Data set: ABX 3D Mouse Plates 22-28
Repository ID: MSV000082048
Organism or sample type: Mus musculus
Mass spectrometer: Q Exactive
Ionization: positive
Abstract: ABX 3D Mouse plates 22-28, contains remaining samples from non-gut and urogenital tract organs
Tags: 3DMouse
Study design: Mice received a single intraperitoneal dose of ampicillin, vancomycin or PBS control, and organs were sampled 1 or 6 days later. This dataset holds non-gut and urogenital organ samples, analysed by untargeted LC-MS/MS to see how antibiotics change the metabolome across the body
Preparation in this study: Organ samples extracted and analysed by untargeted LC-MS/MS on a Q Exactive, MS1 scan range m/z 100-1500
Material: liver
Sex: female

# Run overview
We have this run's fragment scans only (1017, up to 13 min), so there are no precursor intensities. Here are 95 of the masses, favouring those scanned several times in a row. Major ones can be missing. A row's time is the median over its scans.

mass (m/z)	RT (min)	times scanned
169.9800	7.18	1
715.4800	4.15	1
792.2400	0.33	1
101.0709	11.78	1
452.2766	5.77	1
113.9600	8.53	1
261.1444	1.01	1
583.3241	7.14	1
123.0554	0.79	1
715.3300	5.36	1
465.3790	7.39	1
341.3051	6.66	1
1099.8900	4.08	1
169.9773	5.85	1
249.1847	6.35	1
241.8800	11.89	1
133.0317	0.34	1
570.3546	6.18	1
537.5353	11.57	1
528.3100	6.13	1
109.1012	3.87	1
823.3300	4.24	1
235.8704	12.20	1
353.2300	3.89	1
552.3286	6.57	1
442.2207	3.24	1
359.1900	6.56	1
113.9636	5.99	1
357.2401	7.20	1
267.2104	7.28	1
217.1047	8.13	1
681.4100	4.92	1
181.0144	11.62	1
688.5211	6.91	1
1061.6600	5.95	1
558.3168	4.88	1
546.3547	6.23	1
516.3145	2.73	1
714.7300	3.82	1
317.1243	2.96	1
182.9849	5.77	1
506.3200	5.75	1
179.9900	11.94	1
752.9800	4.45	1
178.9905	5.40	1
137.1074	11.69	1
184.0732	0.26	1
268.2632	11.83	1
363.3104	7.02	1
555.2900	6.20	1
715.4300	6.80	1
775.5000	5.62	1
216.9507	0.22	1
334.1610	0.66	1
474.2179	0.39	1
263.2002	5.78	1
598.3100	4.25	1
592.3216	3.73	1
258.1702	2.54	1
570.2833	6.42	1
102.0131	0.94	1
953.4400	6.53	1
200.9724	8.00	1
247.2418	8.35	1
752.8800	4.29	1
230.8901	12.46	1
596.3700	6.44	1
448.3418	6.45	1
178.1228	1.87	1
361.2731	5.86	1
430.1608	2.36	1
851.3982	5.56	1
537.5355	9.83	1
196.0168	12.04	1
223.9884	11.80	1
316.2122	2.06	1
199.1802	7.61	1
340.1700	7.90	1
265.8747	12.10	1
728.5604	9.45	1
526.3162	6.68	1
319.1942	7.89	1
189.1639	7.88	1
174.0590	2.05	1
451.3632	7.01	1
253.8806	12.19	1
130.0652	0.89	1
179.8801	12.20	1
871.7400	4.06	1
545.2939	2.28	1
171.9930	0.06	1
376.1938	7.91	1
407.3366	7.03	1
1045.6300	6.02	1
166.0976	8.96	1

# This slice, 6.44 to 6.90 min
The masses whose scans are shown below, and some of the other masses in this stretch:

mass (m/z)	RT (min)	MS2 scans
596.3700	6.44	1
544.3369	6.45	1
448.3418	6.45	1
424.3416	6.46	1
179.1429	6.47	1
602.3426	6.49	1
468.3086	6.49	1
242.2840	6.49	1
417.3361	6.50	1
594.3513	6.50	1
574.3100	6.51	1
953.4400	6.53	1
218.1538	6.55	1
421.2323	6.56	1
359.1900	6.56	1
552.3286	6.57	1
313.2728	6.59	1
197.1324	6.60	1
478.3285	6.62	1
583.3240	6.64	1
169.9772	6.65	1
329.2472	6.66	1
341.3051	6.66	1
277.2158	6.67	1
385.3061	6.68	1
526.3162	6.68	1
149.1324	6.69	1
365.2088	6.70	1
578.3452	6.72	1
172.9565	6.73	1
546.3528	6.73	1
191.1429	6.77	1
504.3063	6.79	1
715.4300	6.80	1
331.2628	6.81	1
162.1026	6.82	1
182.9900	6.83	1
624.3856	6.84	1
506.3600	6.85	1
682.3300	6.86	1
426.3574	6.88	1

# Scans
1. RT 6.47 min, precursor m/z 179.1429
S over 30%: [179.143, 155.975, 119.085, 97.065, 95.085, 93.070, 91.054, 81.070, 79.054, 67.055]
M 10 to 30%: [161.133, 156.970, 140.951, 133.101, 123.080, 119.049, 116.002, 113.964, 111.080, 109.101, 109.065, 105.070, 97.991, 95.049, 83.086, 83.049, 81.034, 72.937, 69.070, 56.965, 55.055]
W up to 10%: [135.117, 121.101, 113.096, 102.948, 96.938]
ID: The ion is C12H19O+.
Peak assignments: 179.143 C12H19O+ precursor; 161.133 C12H17+ (loss of H2O); 135.117 C10H15+ (loss of C2H4O); 133.101 C10H13+ (loss of C2H6O); 123.080 C8H11O+ (loss of C4H8); 121.101 C9H13+ (loss of C3H6O); 119.085 C9H11+ (loss of C3H8O); 113.096 C7H13O+ (loss of C5H6); 111.080 C7H11O+ (loss of C5H8); 109.101 C8H13+ (loss of C4H6O); 109.065 C7H9O+ (loss of C5H10); 105.070 C8H9+ (loss of C4H10O); 97.065 C6H9O+ (loss of C6H10); 95.085 C7H11+ (loss of C5H8O); 95.049 C6H7O+ (loss of C6H12); 93.070 C7H9+ (loss of C5H10O); 91.054 C7H7+ (loss of C5H12O); 83.086 C6H11+ (loss of C6H8O); 83.049 C5H7O+ (loss of C7H12); 81.070 C6H9+ (loss of C6H10O); 81.034 C5H5O+ (loss of C7H14); 79.054 C6H7+; 69.070 C5H9+; 67.055 C5H7+; 55.055 C4H7+

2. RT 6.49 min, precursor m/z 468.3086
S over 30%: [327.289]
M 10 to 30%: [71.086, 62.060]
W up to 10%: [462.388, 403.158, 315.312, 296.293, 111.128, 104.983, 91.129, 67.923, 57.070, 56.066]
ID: lysophosphatidylethanolamine; LPE 17:0; C22H46NO7P; [M+H]+.
Peak assignments: 327.289 C20H39O3+; 71.086 C5H11+; 62.060 C2H8NO+; 57.070 C4H9+

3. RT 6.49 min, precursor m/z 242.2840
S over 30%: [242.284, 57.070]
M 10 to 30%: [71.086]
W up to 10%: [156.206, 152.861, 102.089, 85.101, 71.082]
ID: The ion is C16H36N+. Likely class: Organonitrogen compounds.
Peak assignments: 242.284 C16H36N+ precursor; 85.101 C6H13+; 71.086 C5H11+; 57.070 C4H9+

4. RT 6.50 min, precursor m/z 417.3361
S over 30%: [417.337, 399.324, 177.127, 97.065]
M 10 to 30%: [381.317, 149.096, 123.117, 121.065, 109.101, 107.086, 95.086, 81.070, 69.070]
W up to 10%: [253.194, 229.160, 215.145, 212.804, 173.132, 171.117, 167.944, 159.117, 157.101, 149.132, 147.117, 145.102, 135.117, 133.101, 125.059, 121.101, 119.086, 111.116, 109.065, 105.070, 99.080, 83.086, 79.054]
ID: C27H45O3+; most likely C27H44O3 as [M+H]+. No structure assigned. Likely class: Steroids and steroid derivatives.
Chance of each structure for C27H44O3 [M+H]+: 7alpha,26-dihydroxycholest-4-en-3-one, CC(CO)CCCC(C)C1CCC2C3C(O)CC4=CC(=O)CCC4(C)C3CCC12C, p=0.25; 7alpha,25-dihydroxy-4-cholesten-3-one, CC(CCCC(C)(C)O)C1CCC2C3C(O)CC4=CC(=O)CCC4(C)C3CCC12C, p=0.05; CC12CCC(=O)C=C1CC(CCCCCCCO)C1C2CCC2(C)C1CCC2(C)O, p=0.04; 7alpha,24-dihydroxycholest-4-en-3-one, CC(C)C(O)CCC(C)C1CCC2C3C(O)CC4=CC(=O)CCC4(C)C3CCC12C, p=0.03; not listed, p=0.63
Peak assignments: 417.337 C27H45O3+ precursor; 399.324 C27H43O2+ (loss of H2O); 381.317 C27H41O+ (loss of 2 H2O); 177.127 C12H17O+; 173.132 C13H17+; 171.117 C13H15+; 159.117 C12H15+; 157.101 C12H13+; 149.132 C11H17+; 149.096 C10H13O+; 147.117 C11H15+; 145.102 C11H13+; 135.117 C10H15+; 133.101 C10H13+; 125.059 C7H9O2+; 123.117 C9H15+; 121.101 C9H13+; 121.065 C8H9O+; 119.086 C9H11+; 111.116 C8H15+; 109.101 C8H13+; 109.065 C7H9O+; 107.086 C8H11+; 105.070 C8H9+; 99.080 C6H11O+; 97.065 C6H9O+; 95.086 C7H11+; 83.086 C6H11+; 81.070 C6H9+; 79.054 C6H7+; 69.070 C5H9+

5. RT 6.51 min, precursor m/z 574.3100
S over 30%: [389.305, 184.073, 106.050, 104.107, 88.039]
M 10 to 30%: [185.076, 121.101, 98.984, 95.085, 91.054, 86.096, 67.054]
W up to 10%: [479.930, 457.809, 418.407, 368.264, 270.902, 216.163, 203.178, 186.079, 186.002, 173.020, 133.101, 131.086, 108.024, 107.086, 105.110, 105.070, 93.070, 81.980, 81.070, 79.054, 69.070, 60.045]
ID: The ion is C26H50NNaO9P+. Likely class: Glycerophospholipids. Another ion of the same compound would help confirm this.
Peak assignments: 389.305 C25H41O3+; 133.101 C10H13+; 131.086 C10H11+; 121.101 C9H13+; 107.086 C8H11+; 106.050 C3H8NO3+; 105.070 C8H9+; 104.107 C5H14NO+; 95.085 C7H11+; 93.070 C7H9+; 91.054 C7H7+; 88.039 C3H6NO2+; 86.096 C5H12N+; 81.070 C6H9+; 79.054 C6H7+; 69.070 C5H9+; 67.054 C5H7+; 60.045 C2H6NO+

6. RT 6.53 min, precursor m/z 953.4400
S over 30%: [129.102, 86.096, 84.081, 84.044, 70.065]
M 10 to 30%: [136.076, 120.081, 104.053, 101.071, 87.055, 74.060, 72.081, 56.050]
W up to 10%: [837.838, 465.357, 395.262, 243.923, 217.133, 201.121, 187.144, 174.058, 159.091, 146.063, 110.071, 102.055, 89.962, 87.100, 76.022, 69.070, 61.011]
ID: Fragments with one fitting formula: 136.076 C8H10NO+, 129.102 C6H13N2O+, 120.081 C8H10N+, 110.071 C5H8N3+, 101.071 C4H9N2O+, 87.055 C3H7N2O+, 86.096 C5H12N+, 84.081 C5H10N+, 84.044 C4H6NO+, 74.060 C3H8NO+, 72.081 C4H10N+, 70.065 C4H8N+, 56.050 C3H6N+. No formula scored well. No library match.

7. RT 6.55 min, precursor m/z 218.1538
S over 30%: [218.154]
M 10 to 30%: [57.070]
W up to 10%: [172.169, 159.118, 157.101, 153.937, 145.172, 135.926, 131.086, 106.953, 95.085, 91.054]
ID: The ion is C14H20NO+.
Peak assignments: 218.154 C14H20NO+ precursor; 159.118 C12H15+ (loss of C2H5NO); 157.101 C12H13+ (loss of C2H7NO); 131.086 C10H11+ (loss of C4H9NO); 95.085 C7H11+; 91.054 C7H7+; 57.070 C4H9+

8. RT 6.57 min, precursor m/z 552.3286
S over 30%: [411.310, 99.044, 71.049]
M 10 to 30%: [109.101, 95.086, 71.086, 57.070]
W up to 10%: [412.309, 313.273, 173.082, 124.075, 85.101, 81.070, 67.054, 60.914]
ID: The ion is C26H51NO9P+. Likely class: Glycerophospholipids.
Peak assignments: 411.310 C24H43O5+; 313.273 C19H37O3+; 173.082 C8H13O4+; 124.075 C7H10NO+; 109.101 C8H13+; 99.044 C5H7O2+; 95.086 C7H11+; 85.101 C6H13+; 81.070 C6H9+; 71.086 C5H11+; 71.049 C4H7O+; 67.054 C5H7+; 57.070 C4H9+

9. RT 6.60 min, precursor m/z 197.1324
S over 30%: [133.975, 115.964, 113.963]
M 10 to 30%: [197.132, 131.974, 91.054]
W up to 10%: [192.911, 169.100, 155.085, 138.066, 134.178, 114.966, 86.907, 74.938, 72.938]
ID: Tentative composition C15H17+. This spectrum alone may not be enough to confirm it. Some main peaks are unassigned, so the spectrum may be mixed.

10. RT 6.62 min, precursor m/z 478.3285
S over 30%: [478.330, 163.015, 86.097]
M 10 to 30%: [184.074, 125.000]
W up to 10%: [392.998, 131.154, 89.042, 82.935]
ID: The ion is C24H49NO6P+. Likely class: Glycerophospholipids.
Peak assignments: 478.330 C24H49NO6P+ precursor; 163.015 C5H8O4P+; 125.000 C2H6O4P+; 86.097 C5H12N+

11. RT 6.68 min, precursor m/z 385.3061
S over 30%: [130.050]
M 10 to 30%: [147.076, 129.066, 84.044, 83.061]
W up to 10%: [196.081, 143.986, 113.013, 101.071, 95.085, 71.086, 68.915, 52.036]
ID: Neutral formula C21H40N2O4 ([M+H]+); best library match Gln-C16:0, SMILES CCCCCCCCCCCCCCCC(=O)NC(CCC(N)=O)C(=O)O. Chain, branch and double-bond positions are not determined.
Peak assignments: 147.076 C5H11N2O3+; 130.050 C5H8NO3+; 129.066 C5H9N2O2+; 101.071 C4H9N2O+; 95.085 C7H11+; 84.044 C4H6NO+; 83.061 C4H7N2+

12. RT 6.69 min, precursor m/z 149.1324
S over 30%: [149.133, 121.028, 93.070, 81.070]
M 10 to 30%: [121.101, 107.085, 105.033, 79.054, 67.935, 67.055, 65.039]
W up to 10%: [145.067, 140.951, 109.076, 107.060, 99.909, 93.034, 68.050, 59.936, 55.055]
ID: C11H17+; most likely C11H18O as [M+H-H2O]+. No structure assigned. This scan alone may not settle the call.
Chance of each structure for C11H18O [M+H-H2O]+: 2,4-Undecadienal, CCCCCCC=CC=CC=O, p=0.11; Nopol, CC1(C)C2CC=C(CCO)C1C2, p=0.04; not listed, p=0.85
Peak assignments: 149.133 C11H17+ precursor; 121.101 C9H13+ (loss of C2H4); 107.085 C8H11+ (loss of C3H6); 93.070 C7H9+ (loss of C4H8); 81.070 C6H9+ (loss of C5H8); 79.054 C6H7+ (loss of C5H10); 67.055 C5H7+ (loss of C6H10); 65.039 C5H5+ (loss of C6H12); 55.055 C4H7+ (loss of C7H10)

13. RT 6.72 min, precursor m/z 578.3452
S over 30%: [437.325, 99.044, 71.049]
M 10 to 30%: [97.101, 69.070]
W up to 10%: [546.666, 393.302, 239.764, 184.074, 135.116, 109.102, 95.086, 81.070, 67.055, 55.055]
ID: The ion is C28H53NO9P+. Likely class: Glycerophospholipids.
Peak assignments: 437.325 C26H45O5+; 184.074 C5H15NO4P+; 135.116 C10H15+; 109.102 C8H13+; 99.044 C5H7O2+; 97.101 C7H13+; 95.086 C7H11+; 81.070 C6H9+; 71.049 C4H7O+; 69.070 C5H9+; 67.055 C5H7+; 55.055 C4H7+

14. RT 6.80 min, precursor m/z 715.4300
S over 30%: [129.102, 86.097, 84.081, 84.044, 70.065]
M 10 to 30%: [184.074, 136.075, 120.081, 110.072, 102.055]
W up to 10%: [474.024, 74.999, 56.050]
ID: Fragments with one fitting formula: 136.075 C8H10NO+, 120.081 C8H10N+, 110.072 C5H8N3+, 102.055 C4H8NO2+, 86.097 C5H12N+, 84.081 C5H10N+, 84.044 C4H6NO+, 70.065 C4H8N+, 56.050 C3H6N+. No formula scored well. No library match.

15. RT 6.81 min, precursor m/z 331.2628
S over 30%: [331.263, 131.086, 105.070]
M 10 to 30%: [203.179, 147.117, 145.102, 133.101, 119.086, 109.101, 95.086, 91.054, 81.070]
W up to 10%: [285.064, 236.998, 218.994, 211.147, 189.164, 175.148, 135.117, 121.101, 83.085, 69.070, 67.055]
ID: The ion is C22H35O2+.
Peak assignments: 331.263 C22H35O2+ precursor; 203.179 C15H23+; 189.164 C14H21+; 175.148 C13H19+; 147.117 C11H15+; 145.102 C11H13+; 135.117 C10H15+; 133.101 C10H13+; 131.086 C10H11+; 121.101 C9H13+; 119.086 C9H11+; 109.101 C8H13+; 105.070 C8H9+; 95.086 C7H11+; 91.054 C7H7+; 83.085 C6H11+; 81.070 C6H9+; 69.070 C5H9+; 67.055 C5H7+

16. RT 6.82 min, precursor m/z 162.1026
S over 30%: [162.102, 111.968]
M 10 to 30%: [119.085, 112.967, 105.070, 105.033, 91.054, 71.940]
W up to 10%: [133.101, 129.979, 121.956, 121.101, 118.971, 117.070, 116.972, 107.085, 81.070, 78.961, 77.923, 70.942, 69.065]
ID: Tentative composition C9H12N3+. This spectrum alone may not be enough to confirm it.

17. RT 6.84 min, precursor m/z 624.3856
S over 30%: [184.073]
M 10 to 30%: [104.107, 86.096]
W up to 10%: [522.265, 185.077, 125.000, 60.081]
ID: A weak lead: PC 22:1;O2, C30H58NO10P, [M+H]+.
Peak assignments: 184.073 C5H15NO4P+; 104.107 C5H14NO+; 86.096 C5H12N+; 60.081 C3H10N+

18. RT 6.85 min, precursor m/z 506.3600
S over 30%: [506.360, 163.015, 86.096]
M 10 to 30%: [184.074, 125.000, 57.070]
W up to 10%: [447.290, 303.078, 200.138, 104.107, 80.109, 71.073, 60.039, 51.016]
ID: The ion is C26H53NO6P+. Likely class: Glycerophospholipids.
Peak assignments: 506.360 C26H53NO6P+ precursor; 184.074 C5H15NO4P+; 163.015 C5H8O4P+; 125.000 C2H6O4P+; 104.107 C5H14NO+; 86.096 C5H12N+; 57.070 C4H9+

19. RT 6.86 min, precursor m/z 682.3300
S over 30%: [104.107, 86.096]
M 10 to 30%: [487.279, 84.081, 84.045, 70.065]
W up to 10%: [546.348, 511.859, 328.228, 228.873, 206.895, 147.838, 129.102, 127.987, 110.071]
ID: Fragments with one fitting formula: 110.071 C5H8N3+, 104.107 C5H14NO+, 86.096 C5H12N+, 84.081 C5H10N+, 84.045 C4H6NO+, 70.065 C4H8N+. No formula scored well. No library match.

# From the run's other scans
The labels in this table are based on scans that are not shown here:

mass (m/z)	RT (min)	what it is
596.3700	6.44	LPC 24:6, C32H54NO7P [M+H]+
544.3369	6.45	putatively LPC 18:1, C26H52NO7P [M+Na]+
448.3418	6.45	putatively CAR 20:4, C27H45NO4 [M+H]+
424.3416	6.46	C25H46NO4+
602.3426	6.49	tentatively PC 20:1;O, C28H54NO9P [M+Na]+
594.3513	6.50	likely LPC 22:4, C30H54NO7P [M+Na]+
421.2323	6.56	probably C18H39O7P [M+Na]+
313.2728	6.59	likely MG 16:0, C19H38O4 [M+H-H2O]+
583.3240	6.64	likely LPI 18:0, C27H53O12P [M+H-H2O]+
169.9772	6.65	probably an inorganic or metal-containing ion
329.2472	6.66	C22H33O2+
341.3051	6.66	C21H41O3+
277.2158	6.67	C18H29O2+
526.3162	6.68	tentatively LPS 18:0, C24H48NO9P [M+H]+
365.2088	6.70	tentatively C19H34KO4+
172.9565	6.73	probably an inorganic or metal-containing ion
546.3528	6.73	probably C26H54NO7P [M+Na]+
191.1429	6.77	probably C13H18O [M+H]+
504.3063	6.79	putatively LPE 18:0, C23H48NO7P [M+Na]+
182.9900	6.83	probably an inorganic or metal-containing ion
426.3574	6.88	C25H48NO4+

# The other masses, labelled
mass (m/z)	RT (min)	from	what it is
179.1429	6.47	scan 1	C12H19O+
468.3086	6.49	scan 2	LPE 17:0, C22H46NO7P [M+H]+
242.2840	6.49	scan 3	C16H36N+
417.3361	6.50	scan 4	probably C27H44O3 [M+H]+
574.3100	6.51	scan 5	probably C26H50NNaO9P+
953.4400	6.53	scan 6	unassigned
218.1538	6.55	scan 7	C14H20NO+
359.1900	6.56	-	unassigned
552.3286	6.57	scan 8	C26H51NO9P+
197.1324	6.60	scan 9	tentatively C15H17+ (the spectrum may be mixed)
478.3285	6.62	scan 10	C24H49NO6P+
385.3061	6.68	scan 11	putatively Gln-C16:0 or an isomer, C21H40N2O4 [M+H]+
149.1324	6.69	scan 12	probably C11H18O [M+H-H2O]+
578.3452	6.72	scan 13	C28H53NO9P+
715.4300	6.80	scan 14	unassigned
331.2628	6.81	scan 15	C22H35O2+
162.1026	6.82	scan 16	tentatively C9H12N3+
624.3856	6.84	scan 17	tentatively PC 22:1;O2, C30H58NO10P [M+H]+
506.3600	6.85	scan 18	C26H53NO6P+
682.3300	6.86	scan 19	unassigned